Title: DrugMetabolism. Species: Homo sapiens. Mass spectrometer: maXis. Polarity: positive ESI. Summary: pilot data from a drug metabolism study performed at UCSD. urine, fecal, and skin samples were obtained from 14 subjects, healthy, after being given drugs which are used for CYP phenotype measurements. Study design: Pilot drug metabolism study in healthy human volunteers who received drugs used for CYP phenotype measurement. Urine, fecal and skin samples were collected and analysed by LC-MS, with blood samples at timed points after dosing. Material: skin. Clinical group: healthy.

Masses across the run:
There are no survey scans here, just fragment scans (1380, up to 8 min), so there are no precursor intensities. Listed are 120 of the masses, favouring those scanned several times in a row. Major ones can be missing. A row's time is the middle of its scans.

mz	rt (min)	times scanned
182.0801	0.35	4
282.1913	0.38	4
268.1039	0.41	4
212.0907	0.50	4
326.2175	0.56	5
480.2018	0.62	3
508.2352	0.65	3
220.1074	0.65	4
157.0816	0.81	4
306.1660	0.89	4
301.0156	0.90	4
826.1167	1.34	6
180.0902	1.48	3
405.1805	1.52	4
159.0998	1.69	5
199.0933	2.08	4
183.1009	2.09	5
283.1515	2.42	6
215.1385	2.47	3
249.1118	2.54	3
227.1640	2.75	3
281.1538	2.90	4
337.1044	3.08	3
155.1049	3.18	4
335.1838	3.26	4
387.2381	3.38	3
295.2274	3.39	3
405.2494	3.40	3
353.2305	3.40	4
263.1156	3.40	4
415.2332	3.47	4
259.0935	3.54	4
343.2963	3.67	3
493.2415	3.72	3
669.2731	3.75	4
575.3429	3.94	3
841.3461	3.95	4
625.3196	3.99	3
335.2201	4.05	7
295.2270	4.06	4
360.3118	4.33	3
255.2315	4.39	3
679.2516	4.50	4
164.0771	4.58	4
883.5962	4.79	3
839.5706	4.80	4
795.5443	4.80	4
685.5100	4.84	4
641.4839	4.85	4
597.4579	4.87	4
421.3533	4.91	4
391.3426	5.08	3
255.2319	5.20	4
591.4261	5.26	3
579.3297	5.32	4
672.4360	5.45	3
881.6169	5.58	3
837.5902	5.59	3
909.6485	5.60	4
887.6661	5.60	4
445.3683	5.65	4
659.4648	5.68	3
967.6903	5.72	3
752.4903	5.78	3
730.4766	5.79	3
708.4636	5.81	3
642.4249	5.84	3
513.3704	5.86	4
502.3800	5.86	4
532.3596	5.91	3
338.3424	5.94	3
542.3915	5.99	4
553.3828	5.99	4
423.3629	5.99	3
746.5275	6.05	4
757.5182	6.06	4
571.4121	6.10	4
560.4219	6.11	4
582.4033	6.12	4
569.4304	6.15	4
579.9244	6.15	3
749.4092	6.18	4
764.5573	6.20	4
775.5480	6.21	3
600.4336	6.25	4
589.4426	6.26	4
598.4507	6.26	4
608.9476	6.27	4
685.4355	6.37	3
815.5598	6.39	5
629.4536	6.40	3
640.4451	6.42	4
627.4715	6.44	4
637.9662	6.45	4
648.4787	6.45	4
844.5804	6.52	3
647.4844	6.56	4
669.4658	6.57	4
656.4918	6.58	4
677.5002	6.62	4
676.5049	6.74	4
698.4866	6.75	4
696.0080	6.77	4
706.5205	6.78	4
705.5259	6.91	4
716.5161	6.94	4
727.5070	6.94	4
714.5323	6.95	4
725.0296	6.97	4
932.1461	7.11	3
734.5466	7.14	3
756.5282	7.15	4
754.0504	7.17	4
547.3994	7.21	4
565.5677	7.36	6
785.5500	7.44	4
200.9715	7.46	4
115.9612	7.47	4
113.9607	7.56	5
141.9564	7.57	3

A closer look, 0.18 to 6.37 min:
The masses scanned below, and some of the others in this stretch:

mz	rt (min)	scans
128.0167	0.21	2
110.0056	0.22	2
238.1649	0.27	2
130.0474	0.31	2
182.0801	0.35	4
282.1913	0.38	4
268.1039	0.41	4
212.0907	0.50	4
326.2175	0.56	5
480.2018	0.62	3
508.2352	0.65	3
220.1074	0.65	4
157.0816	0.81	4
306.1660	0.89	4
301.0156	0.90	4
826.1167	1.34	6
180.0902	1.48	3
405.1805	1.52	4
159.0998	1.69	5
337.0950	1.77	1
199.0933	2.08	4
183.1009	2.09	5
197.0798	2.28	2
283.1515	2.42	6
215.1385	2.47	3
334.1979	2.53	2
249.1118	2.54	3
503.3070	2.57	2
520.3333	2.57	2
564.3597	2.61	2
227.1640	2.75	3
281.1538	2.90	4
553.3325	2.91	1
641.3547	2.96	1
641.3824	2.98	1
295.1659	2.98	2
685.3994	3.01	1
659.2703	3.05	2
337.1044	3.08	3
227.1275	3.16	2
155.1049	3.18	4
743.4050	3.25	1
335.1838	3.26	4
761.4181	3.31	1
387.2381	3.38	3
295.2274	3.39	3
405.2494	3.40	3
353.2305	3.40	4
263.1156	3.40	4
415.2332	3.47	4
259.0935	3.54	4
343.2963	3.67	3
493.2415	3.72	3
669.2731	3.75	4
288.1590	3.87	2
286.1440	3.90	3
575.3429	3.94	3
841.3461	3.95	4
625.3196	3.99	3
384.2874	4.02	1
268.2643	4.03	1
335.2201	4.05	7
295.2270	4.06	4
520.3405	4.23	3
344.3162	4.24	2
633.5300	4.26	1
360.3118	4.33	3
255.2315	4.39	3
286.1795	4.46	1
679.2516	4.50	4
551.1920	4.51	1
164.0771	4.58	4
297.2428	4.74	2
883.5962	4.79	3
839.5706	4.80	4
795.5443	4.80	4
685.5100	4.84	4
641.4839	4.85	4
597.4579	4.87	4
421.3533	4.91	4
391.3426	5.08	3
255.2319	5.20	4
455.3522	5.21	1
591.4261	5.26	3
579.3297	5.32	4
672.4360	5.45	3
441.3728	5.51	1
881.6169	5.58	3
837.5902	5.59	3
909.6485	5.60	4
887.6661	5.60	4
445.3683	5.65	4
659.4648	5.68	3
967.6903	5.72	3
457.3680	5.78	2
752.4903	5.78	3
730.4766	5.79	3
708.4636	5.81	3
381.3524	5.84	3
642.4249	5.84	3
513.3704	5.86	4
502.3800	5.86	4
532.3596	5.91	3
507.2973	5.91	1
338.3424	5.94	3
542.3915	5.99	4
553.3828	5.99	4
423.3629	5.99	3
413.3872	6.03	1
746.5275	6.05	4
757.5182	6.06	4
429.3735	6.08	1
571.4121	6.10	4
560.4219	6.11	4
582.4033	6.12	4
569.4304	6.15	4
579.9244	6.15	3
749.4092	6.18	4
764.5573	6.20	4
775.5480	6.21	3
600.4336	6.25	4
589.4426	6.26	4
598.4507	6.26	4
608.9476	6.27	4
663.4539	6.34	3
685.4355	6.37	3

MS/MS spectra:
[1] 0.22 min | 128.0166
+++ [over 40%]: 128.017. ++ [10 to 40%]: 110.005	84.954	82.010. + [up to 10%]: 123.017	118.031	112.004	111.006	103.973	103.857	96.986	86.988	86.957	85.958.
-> Tentatively Pyrithione, On1ccccc1=S (C5H5NOS, [M+H]+).

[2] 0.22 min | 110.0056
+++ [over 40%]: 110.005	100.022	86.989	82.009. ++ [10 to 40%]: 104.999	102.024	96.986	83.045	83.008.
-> Appears at about the same time as scan 1, and together they fit one molecule, C5H5NOS, as [M+H]+ there and [M+H-H2O]+ here. That would make the ion C5H4NS+.

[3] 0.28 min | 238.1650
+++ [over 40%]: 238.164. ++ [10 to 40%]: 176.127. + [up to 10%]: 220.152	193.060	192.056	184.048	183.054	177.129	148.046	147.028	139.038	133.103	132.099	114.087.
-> Tentatively 2-[bis[2-(2-hydroxyethoxy)ethyl]amino]ethanol, OCCOCCN(CCO)CCOCCO (C10H23NO5, [M+H]+).
Possible structures for C10H23NO5 [M+H]+ (probability):
2-[bis[2-(2-hydroxyethoxy)ethyl]amino]ethanol, OCCOCCN(CCO)CCOCCO: 54%
not listed: 46%
Peak formulas, by exact mass:
176.127 C8H18NO3+
220.152 C10H22NO4+
238.164 precursor

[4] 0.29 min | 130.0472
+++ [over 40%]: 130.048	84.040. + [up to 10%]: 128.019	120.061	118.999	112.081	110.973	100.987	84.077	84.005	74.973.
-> The ion is C3H9NNaO3+. A better scan would help confirm this.
Peak formulas, by exact mass:
84.005 CH3NNaO2+
84.040 C2H7NNaO+
130.048 precursor

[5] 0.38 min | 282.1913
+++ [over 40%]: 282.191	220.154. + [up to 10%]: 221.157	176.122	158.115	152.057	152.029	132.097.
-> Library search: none. Formula candidates: C12H28NO6+ 0.60. If right, neutral C12H27NO6, [M+H]+.

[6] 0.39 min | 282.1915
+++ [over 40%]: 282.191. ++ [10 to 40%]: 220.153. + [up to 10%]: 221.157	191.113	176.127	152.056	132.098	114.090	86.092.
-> Tentatively 2-[2-[bis[2-(2-hydroxyethoxy)ethyl]amino]ethoxy]ethanol, OCCOCCN(CCOCCO)CCOCCO (C12H27NO6, [M+H]+). A better scan would help confirm this.
Possible structures for C12H27NO6 [M+H]+ (probability):
2-[2-[bis[2-(2-hydroxyethoxy)ethyl]amino]ethoxy]ethanol, OCCOCCN(CCOCCO)CCOCCO: 56%
1-[1-[bis[1-(1-hydroxyethoxy)ethyl]amino]ethoxy]ethanol, CC(O)OC(C)N(C(C)OC(C)O)C(C)OC(C)O: 6%
not listed: 38%
Peak formulas, by exact mass:
176.127 C8H18NO3+
220.153 C10H22NO4+
282.191 precursor

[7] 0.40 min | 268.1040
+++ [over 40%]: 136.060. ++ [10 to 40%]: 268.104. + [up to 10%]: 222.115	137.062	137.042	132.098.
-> C10H14N5O4+; most likely C10H13N5O4 as [M+H]+. No structure assigned. A better scan would help confirm this.
Possible structures for C10H13N5O4 [M+H]+ (probability):
Adenosine, Nc1ncnc2c1ncn2C1OC(CO)C(O)C1O: 18%
2-(6-aminopurin-9-yl)-5-methoxyoxolane-3,4-diol, COC1OC(n2cnc3c(N)ncnc32)C(O)C1O: 7%
2-(hydroxymethyl)-5-(2-imino-1H-purin-9-yl)oxolane-3,4-diol, N=c1nc2c(c[nH]1)ncn2C1OC(CO)C(O)C1O: 3%
not listed: 72%

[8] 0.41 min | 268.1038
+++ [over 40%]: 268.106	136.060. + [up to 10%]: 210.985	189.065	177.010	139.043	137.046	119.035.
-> [M+H]+ of C10H13N5O4; a weak lead is Adenosine, Nc1ncnc2c1ncn2C1OC(CO)C(O)C1O or something close to it. A better scan would help confirm this.
Possible structures for C10H13N5O4 [M+H]+ (probability):
Adenosine, Nc1ncnc2c1ncn2C1OC(CO)C(O)C1O: 47%
5-[(6-aminopurin-9-yl)methyl]oxolane-2,3,4-triol, Nc1ncnc2c1ncn2CC1OC(O)C(O)C1O: 3%
not listed: 50%

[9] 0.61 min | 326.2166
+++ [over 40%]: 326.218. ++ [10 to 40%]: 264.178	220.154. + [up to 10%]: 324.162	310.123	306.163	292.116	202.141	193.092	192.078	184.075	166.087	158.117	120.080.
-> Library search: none. Formula candidates: C14H32NO7+ 0.19.

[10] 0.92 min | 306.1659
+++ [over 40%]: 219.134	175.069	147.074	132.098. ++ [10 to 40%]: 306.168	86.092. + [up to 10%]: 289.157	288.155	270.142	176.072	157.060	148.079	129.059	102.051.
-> C12H24N3O6+; most likely C12H23N3O6 as [M+H]+. No structure assigned. Likely class: Polypeptides.
Peak formulas, by exact mass:
157.060 C6H9N2O3+
175.069 C6H11N2O4+
219.134 C9H19N2O4+
270.142 C12H20N3O4+
288.155 C12H22N3O5+
306.168 precursor

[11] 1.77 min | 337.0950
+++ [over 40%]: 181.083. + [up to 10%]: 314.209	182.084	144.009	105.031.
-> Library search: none. Formula candidates: C14H17N4O4S+ 0.11.

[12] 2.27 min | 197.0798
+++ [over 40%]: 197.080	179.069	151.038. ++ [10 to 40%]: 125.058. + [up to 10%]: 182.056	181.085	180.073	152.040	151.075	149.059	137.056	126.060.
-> The ion is C10H13O4+. Likely class: Organooxygen compounds.
Peak formulas, by exact mass:
125.058 C7H9O2+
151.038 C8H7O3+
151.075 C9H11O2+
179.069 C10H11O3+
197.080 precursor

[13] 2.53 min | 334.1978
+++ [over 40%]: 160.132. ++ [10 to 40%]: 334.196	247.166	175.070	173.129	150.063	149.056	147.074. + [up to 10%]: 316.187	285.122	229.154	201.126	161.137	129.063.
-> C14H28N3O6+; most likely C14H27N3O6 as [M+H]+. No structure assigned. Likely class: Polypeptides.
Possible structures for C14H27N3O6 [M+H]+ (probability):
CCOC(=O)C(CC(C)C)NC(=O)C(CO)NC(=O)C(N)CO (in silico): 12%
not listed: 88%
Peak formulas, by exact mass:
147.074 C5H11N2O3+
149.056 C4H9N2O4+
160.132 C8H18NO2+
173.129 C8H17N2O2+
175.070 C6H11N2O4+
229.154 C11H21N2O3+
316.187 C14H26N3O5+
334.196 precursor

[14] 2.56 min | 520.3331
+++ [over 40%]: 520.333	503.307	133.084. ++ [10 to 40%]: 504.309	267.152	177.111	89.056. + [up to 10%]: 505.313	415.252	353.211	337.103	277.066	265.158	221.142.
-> [M+NH4]+ of C22H46O12, probably undecaethylene glycol, OCCOCCOCCOCCOCCOCCOCCOCCOCCOCCOCCO. Likely class: Organooxygen compounds.
Possible structures for C22H46O12 [M+NH4]+ (probability):
undecaethylene glycol, OCCOCCOCCOCCOCCOCCOCCOCCOCCOCCOCCO: 83%
not listed: 17%
Peak formulas, by exact mass:
133.084 C6H13O3+ (*CCOCCOCCO)
177.111 C8H17O4+ (*CCOCCOCCOCCO)
265.158 C19H21O+
415.252 C18H39O10+ (*OCCOCCOCCOCCOCCOCCOCCOCCOCCO)
503.307 C22H47O12+
520.333 precursor

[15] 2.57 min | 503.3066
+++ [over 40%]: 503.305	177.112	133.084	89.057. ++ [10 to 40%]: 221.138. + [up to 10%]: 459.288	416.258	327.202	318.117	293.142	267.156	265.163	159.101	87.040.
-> Elutes with scan 14, and the two masses fit one molecule, C22H46O12, as [M+NH4]+ there and [M+H]+ here. The ion is then C22H47O12+.
Peak formulas, by exact mass:
133.084 C6H13O3+
159.101 C8H15O3+
177.112 C8H17O4+
221.138 C10H21O5+
265.163 C12H25O6+
267.156 C15H23O4+
327.202 C14H31O8+
503.305 precursor

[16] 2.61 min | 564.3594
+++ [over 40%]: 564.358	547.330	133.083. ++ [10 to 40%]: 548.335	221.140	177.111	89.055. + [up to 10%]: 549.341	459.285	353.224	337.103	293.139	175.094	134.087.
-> C24H50O13, seen as [M+NH4]+; assigned to dodecaethylene glycol, OCCOCCOCCOCCOCCOCCOCCOCCOCCOCCOCCOCCO. Likely class: Organooxygen compounds.
Possible structures for C24H50O13 [M+NH4]+ (probability):
dodecaethylene glycol, OCCOCCOCCOCCOCCOCCOCCOCCOCCOCCOCCOCCO: 94%
not listed: 6%
Peak formulas, by exact mass:
175.094 C8H15O4+
177.111 C8H17O4+ (*CCOCCOCCOCCO)
547.330 C24H51O13+
564.358 precursor

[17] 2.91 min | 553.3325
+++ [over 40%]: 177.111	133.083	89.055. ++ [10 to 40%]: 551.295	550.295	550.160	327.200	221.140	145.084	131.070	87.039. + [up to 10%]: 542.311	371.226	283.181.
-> Best ion formula, uncertain: C28H50NaO9+. The call may need more than this one scan.

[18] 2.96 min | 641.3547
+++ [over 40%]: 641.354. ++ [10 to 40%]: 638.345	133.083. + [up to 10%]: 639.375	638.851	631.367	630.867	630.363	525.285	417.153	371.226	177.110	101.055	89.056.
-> Best ion formula, uncertain: C34H49N4O8+. This ion alone may not settle the call.

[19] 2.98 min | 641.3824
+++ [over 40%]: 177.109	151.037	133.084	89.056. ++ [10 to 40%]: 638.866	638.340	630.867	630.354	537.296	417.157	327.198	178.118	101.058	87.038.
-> Best ion formula, uncertain: C34H54N2NaO8+. This ion alone may not settle the call.

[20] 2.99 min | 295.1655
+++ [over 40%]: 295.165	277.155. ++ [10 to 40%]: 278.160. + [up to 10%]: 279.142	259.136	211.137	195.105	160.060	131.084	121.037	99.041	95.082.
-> Level 4: C15H23N2O4+.
Peak formulas, by exact mass:
277.155 C15H21N2O3+
295.165 precursor

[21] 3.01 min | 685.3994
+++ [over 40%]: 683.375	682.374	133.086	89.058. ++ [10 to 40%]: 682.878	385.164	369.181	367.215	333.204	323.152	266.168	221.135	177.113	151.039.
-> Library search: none. Formula: undetermined. Small ions: 89.058 C4H9O2+. Often a marker: 89.058 (polyethylene glycol unit); isomers are possible.

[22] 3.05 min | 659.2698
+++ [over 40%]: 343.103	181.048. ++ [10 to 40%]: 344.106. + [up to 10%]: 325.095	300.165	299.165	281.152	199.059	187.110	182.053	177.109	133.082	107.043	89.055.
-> The ion is C34H43O13+.
Peak formulas, by exact mass:
181.048 C9H9O4+
199.059 C9H11O5+
281.152 C19H21O2+
299.165 C19H23O3+
343.103 C15H19O9+

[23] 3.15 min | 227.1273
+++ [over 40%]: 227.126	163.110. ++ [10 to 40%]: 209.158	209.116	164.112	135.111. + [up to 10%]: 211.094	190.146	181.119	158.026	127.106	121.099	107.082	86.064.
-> The ion is C12H19O4+.
Peak formulas, by exact mass:
121.099 C9H13+
163.110 C11H15O+
209.116 C12H17O3+
211.094 C11H15O4+
227.126 precursor

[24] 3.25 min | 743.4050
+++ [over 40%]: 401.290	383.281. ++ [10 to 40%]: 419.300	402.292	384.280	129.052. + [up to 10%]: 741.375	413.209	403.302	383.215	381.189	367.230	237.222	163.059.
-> Best ion formula, uncertain: C34H63O17+.
Peak formulas, by exact mass:
163.059 C6H11O5+
237.222 C16H29O+
367.230 C17H35O8+
381.189 C20H29O7+
383.281 C22H39O5+
401.290 C22H41O6+
419.300 C22H43O7+

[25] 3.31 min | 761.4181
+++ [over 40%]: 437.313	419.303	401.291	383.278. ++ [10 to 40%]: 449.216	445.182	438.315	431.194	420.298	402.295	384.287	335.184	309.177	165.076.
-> Best ion formula, uncertain: C34H65O18+. This ion alone may not settle the call.
Peak formulas, by exact mass:
165.076 C6H13O5+
335.184 C19H27O5+
383.278 C22H39O5+
401.291 C22H41O6+
419.303 C22H43O7+
437.313 C22H45O8+
449.216 C17H37O13+

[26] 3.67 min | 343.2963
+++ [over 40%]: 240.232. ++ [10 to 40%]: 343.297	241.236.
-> The ion is C19H39N2O3+. Likely class: Carboxylic acids and derivatives.
Peak formulas, by exact mass:
240.232 C15H30NO+
343.297 precursor

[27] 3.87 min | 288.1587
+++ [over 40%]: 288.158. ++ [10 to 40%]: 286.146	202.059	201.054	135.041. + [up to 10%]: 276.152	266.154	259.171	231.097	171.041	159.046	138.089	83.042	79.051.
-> C17H22NO3+; most likely C17H21NO3 as [M+H]+. No structure assigned.

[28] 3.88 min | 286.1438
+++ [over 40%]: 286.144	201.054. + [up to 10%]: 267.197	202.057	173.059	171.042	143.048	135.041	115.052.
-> Putatively Piperine (C17H19NO3, [M+H]+): O=C(C=CC=Cc1ccc2c(c1)OCO2)N1CCCCC1. Belongs to Alkaloids and derivatives.
Peak formulas, by exact mass:
143.048 C10H7O+
171.042 C11H7O2+
173.059 C11H9O2+ (*C=CC=Cc1ccc2c(c1)OCO2)
201.054 C12H9O3+ (*C(=O)C=CC=Cc1ccc2c(c1)OCO2)
286.144 precursor

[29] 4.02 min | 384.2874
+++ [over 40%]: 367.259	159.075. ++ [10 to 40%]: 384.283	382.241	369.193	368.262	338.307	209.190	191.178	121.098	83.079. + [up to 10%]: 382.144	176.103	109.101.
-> C20H38N3O4+; most likely C20H37N3O4 as [M+H]+. No structure assigned. Likely class: Carboxylic acids and derivatives.
Peak formulas, by exact mass:
109.101 C8H13+
121.098 C4H13N2O2+
159.075 C6H11N2O3+
176.103 C6H14N3O3+
191.178 C14H23+
209.190 C14H25O+
367.259 C20H35N2O4+
384.283 precursor

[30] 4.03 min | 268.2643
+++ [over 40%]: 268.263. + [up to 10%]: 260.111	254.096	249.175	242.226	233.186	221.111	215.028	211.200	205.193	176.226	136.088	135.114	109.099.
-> Best ion formula, uncertain: C17H34NO+. Possibly formed in the source.

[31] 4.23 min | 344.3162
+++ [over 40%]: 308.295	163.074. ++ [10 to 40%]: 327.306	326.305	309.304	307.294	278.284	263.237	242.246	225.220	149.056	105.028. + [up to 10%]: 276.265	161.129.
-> The ion is C20H42NO3+.
Peak formulas, by exact mass:
225.220 C15H29O+
242.246 C15H32NO+
263.237 C18H31O+
276.265 C19H34N+
278.284 C19H36N+
308.295 C20H38NO+
326.305 C20H40NO2+

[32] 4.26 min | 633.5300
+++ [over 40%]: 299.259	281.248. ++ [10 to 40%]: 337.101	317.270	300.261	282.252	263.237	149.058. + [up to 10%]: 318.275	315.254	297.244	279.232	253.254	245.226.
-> The ion is C36H73O8+. Likely class: Fatty Acyls.
Peak formulas, by exact mass:
149.058 C9H9O2+
245.226 C18H29+
253.254 C17H33O+
263.237 C18H31O+
279.232 C18H31O2+
281.248 C18H33O2+
297.244 C18H33O3+
299.259 C18H35O3+
317.270 C18H37O4+

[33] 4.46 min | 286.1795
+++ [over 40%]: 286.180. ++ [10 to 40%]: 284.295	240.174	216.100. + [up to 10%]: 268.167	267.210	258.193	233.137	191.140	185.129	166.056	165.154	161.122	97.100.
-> Best ion formula, uncertain: C18H24NO2+.

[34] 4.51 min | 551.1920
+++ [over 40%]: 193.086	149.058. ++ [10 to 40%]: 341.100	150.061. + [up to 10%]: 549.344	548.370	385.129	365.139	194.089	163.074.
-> C30H31O10+; most likely C30H30O10 as [M+H]+. No structure assigned. Likely class: Benzene and substituted derivatives.
Possible structures for C30H30O10 [M+H]+ (probability):
O=C(OCCOCCOC(=O)c1ccccc1C(=O)OCCOCCOC(=O)c1ccccc1)c1ccccc1 (in silico): 22%
not listed: 78%
Peak formulas, by exact mass:
149.058 C9H9O2+
163.074 C10H11O2+
193.086 C11H13O3+
341.100 C19H17O6+
385.129 C21H21O7+

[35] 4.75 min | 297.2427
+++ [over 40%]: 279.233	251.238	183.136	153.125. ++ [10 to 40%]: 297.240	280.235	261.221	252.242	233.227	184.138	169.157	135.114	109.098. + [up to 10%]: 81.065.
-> C18H33O3+; most likely C18H32O3 as [M+H]+. No structure assigned.
Peak formulas, by exact mass:
153.125 C10H17O+
169.157 C11H21O+
183.136 C11H19O2+
233.227 C17H29+
251.238 C17H31O+
261.221 C18H29O+
279.233 C18H31O2+
297.240 precursor

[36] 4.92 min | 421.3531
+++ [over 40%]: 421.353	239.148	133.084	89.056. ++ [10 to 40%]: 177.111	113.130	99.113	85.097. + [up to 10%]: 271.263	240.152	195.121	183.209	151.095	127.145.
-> C23H49O6+; most likely C23H48O6 as [M+H]+. No structure assigned. Likely class: Organooxygen compounds.
Possible structures for C23H48O6 [M+H]+ (probability):
2-[2-[2-[2-(2-tridecoxyethoxy)ethoxy]ethoxy]ethoxy]ethanol, CCCCCCCCCCCCCOCCOCCOCCOCCOCCO: 46%
CC(C)CC(C)CC(C)CC(C)COCCOCCOCCOCCOCCO: 4%
CC(C)CC(C)CCCC(C)CCOCCOCCOCCOCCOCCO: 3%
not listed: 47%
Peak formulas, by exact mass:
151.095 C6H15O4+
183.209 C13H27+
195.121 C8H19O5+
239.148 C10H23O6+
271.263 C17H35O2+
421.353 precursor

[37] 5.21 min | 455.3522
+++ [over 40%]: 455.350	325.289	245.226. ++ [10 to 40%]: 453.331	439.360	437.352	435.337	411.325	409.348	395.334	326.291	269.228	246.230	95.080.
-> The ion is C30H47O3+.
Peak formulas, by exact mass:
245.226 C18H29+
269.228 C20H29+
325.289 C24H37+
409.348 C29H45O+
411.325 C28H43O2+
455.350 precursor

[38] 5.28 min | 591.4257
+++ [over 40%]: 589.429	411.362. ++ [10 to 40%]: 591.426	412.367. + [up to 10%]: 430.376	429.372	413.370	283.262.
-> C35H59O7+; most likely C35H58O7 as [M+H]+. No structure assigned.
Possible structures for C35H58O7 [M+H]+ (probability):
CCC(CCC(C)C1CCC2C3C(=O)C=C4CC(OC5OC(CO)C(O)C(O)C5O)CCC4(C)C3CCC12C)C(C)C: 47%
not listed: 53%
Peak formulas, by exact mass:
411.362 C29H47O+
429.372 C29H49O2+
591.426 precursor

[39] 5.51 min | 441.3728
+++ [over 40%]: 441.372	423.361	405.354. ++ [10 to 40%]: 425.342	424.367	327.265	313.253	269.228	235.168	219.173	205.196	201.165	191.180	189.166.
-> C30H49O2+; most likely C30H48O2 as [M+H]+. No structure assigned.
Peak formulas, by exact mass:
191.180 C14H23+
205.196 C15H25+
219.173 C15H23O+
235.168 C15H23O2+
269.228 C20H29+
313.253 C22H33O+
327.265 C23H35O+
423.361 C30H47O+
425.342 C29H45O2+
441.372 precursor

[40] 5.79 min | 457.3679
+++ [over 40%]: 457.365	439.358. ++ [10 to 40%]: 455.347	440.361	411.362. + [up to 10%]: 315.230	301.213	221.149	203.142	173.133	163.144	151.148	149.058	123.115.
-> C30H49O3+; most likely C30H48O3 as [M+H]+. No structure assigned.
Possible structures for C30H48O3 [M+H]+ (probability):
Beta-Boswellic acid, CC1CCC2(C)CCC3(C)C(=CCC4C5(C)CCC(O)C(C)(C(=O)O)C5CCC43C)C2C1C: 27%
Polpunonic acid, CC1C(=O)CCC2C1(C)CCC1C2(C)CCC2(C)C3CC(C)(C(=O)O)CCC3(C)CCC12C: 13%
CC1C(=O)CCC2C1(C)CCC1C2(C(=O)O)CCC2(C)C3CC(C)(C)CCC3(C)CCC12C: 8%
Katonic acid, CC1(C(=O)O)CCC2(C)CCC3(C)C(=CCC4C5(C)CCC(O)C(C)(C)C5CCC43C)C2C1: 6%
CC1C(=O)CCC2C1(C)CCC1C2(C)CCC2(C)C3CC(C)(C)CCC3(C(=O)O)CCC12C: 6%
not listed: 40%
Peak formulas, by exact mass:
123.115 C9H15+
149.058 C9H9O2+
151.148 C11H19+
173.133 C13H17+
203.142 C14H19O+
301.213 C20H29O2+
315.230 C21H31O2+
411.362 C29H47O+
439.358 C30H47O2+
457.365 precursor

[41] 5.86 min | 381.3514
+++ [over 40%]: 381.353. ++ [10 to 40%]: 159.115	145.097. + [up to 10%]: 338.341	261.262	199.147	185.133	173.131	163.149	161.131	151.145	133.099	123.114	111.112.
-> The ion is C28H45+. Likely class: Steroids and steroid derivatives.
Peak formulas, by exact mass:
133.099 C10H13+
159.115 C12H15+
161.131 C12H17+
163.149 C12H19+
173.131 C13H17+
185.133 C14H17+
199.147 C15H19+
381.353 precursor

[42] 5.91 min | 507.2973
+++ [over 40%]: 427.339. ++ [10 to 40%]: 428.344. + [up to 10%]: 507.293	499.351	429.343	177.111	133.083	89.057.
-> [M+Na]+ of C23H48O8S; a weak lead is CCCCCCCCCCCCCCCOCCOCCOCCOCCOS(=O)(=O)O or something close to it. Likely class: Organic sulfuric acids and derivatives.
Peak formulas, by exact mass:
177.111 C8H17O4+
427.339 C23H48NaO5+
507.293 precursor

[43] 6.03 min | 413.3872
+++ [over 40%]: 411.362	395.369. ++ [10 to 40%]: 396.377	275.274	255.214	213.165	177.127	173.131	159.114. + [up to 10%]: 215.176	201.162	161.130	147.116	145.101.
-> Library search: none. Formula: undetermined. Small ions: 145.101 C11H13+.

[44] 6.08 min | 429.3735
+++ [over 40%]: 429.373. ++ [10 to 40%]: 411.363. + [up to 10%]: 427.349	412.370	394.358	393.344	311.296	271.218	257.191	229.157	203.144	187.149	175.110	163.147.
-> The ion is C29H49O2+.
Peak formulas, by exact mass:
163.147 C12H19+
175.110 C12H15O+
187.149 C14H19+
203.144 C14H19O+
229.157 C16H21O+
257.191 C18H25O+
311.296 C20H39O2+
411.363 C29H47O+
429.373 precursor

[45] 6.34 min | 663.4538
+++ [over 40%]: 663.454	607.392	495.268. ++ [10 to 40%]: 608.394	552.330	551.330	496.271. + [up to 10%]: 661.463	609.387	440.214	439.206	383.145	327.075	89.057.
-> [M+H]+ of C42H63O4P. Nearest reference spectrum Tris(2,4-di-tert-butylphenyl)phosphate, c1cc(OP(=O)(Oc2ccc(C(C)(C)C)cc2C(C)(C)C)Oc2ccc(C(C)(C)C)cc2C(C)(C)C)c(C(C)(C)C)cc1C(C)(C)C; the fit is partial, so an isomer is as likely. Class: Organic acids and derivatives / Organic phosphoric acids and derivatives.
Peak formulas, by exact mass:
327.075 C18H16O4P+
439.206 C26H32O4P+
495.268 C30H40O4P+
551.330 C34H48O4P+
607.392 C38H56O4P+
663.454 precursor

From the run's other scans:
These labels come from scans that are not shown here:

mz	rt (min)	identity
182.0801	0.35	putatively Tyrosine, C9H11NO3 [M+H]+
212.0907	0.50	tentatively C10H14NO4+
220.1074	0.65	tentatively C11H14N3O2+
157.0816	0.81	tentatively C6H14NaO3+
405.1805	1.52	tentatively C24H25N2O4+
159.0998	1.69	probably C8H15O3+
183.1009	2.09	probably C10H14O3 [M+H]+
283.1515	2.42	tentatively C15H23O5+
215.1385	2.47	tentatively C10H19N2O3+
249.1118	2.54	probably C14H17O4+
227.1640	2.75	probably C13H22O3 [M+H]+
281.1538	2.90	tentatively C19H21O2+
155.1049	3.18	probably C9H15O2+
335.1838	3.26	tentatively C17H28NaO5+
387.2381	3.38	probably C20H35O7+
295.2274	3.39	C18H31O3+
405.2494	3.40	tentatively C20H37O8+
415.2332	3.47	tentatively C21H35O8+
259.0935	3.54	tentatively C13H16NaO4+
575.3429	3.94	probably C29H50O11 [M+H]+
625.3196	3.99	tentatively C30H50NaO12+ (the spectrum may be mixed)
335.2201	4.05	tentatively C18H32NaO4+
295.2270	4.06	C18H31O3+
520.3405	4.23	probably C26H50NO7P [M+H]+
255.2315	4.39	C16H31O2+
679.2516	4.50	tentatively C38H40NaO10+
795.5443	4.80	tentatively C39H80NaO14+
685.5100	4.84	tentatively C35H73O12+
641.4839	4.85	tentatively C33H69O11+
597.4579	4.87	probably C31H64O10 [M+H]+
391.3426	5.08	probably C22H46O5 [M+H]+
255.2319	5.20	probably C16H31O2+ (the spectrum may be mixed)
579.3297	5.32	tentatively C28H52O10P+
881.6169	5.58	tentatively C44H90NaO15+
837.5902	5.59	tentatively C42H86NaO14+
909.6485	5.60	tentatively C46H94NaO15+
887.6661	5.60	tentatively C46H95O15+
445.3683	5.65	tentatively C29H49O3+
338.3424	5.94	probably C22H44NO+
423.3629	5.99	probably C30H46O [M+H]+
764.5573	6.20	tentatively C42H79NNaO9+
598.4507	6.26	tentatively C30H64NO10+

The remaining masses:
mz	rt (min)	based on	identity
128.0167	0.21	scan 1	tentatively Pyrithione, C5H5NOS [M+H]+
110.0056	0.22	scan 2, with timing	probably [M+H-H2O]+ of the molecule that gives 128.0167 (tentatively Pyrithione)
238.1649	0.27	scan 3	tentatively 2-[bis[2-(2-hydroxyethoxy)ethyl]amino]ethanol, C10H23NO5 [M+H]+
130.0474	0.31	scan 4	probably C3H9NNaO3+
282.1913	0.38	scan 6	tentatively 2-[2-[bis[2-(2-hydroxyethoxy)ethyl]amino]ethoxy]ethanol, C12H27NO6 [M+H]+, usually a lab contaminant
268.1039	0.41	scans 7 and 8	tentatively Adenosine or an isomer, C10H13N5O4 [M+H]+
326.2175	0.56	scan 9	no label
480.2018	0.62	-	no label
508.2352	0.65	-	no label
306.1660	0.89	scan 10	probably C12H23N3O6 [M+H]+
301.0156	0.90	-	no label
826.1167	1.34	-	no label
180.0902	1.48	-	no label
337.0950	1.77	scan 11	no label
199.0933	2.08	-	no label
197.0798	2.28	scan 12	C10H13O4+
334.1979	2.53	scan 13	probably C14H27N3O6 [M+H]+
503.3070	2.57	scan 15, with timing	probably [M+H]+ of the molecule that gives 520.3333 (likely undecaethylene glycol), usually a lab contaminant
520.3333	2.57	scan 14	likely undecaethylene glycol, C22H46O12 [M+NH4]+, usually a lab contaminant
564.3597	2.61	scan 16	dodecaethylene glycol, C24H50O13 [M+NH4]+, usually a lab contaminant
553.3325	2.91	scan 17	tentatively C28H50NaO9+, in a PEG-type series, so probably a contaminant
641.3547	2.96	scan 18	tentatively C34H49N4O8+
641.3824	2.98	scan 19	tentatively C34H54N2NaO8+
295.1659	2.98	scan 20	C15H23N2O4+
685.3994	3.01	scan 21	no label
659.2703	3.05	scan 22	C34H43O13+
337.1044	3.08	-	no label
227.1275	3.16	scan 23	C12H19O4+
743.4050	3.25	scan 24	tentatively C34H63O17+
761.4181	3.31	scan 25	tentatively C34H65O18+
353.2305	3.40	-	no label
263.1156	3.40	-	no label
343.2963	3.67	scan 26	C19H39N2O3+
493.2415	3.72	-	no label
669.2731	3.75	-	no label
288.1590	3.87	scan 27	probably C17H21NO3 [M+H]+
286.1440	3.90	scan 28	putatively Piperine, C17H19NO3 [M+H]+
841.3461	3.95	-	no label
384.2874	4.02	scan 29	probably C20H37N3O4 [M+H]+
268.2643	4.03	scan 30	tentatively C17H34NO+
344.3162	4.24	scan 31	C20H42NO3+
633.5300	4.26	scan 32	C36H73O8+
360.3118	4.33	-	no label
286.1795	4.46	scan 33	tentatively C18H24NO2+
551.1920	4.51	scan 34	probably C30H30O10 [M+H]+
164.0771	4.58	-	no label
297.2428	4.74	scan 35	probably C18H32O3 [M+H]+
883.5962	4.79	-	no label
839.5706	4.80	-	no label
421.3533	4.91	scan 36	probably C23H48O6 [M+H]+
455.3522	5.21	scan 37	C30H47O3+
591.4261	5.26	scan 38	probably C35H58O7 [M+H]+
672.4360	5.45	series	probably a PEG-type polymer or detergent, in a series 44.026 Da apart in neutral mass
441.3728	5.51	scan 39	probably C30H48O2 [M+H]+
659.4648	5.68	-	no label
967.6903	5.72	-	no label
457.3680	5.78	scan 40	probably C30H48O3 [M+H]+
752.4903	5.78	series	probably a PEG-type polymer or detergent, in a series 44.026 Da apart in neutral mass
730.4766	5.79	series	probably a PEG-type polymer or detergent, in a series 44.026 Da apart in neutral mass
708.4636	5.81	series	probably a PEG-type polymer or detergent, in a series 44.026 Da apart in neutral mass
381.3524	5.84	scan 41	C28H45+
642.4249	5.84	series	probably a PEG-type polymer or detergent, in a series 44.026 Da apart in neutral mass
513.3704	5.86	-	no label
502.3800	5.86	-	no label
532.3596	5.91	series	probably a PEG-type polymer or detergent, in a series 44.026 Da apart in neutral mass
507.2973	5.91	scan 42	tentatively CCCCCCCCCCCCCCCOCCOCCOCCOCCOS(=O)(=O)O or an isomer, C23H48O8S [M+Na]+, usually a lab contaminant
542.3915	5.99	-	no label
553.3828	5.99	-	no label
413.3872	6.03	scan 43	no label
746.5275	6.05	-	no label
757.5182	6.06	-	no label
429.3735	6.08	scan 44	C29H49O2+
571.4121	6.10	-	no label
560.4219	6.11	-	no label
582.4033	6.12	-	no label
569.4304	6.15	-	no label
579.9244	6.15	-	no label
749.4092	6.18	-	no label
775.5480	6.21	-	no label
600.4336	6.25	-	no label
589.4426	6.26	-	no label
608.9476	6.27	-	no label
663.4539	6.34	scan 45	tentatively Tris(2,4-di-tert-butylphenyl)phosphate or an isomer, C42H63O4P [M+H]+, usually a lab contaminant
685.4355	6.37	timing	probably [M+Na]+ of the molecule that gives 663.4539 (tentatively Tris(2,4-di-tert-butylphenyl)phosphate or an isomer), usually a lab contaminant

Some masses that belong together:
- At 0.21 min, 2 masses probably come from one molecule, tentatively Pyrithione (C5H5NOS): 128.0167 [M+H]+ and 110.0056 [M+H-H2O]+.
- At 2.57 min, 2 masses probably come from one molecule, likely undecaethylene glycol (C22H46O12), usually a lab contaminant: 520.3333 [M+NH4]+ and 503.3070 [M+H]+.
- At 6.34 min, 2 masses probably come from one molecule, tentatively Tris(2,4-di-tert-butylphenyl)phosphate or an isomer (C42H63O4P), usually a lab contaminant: 663.4539 [M+H]+ and 685.4355 [M+Na]+.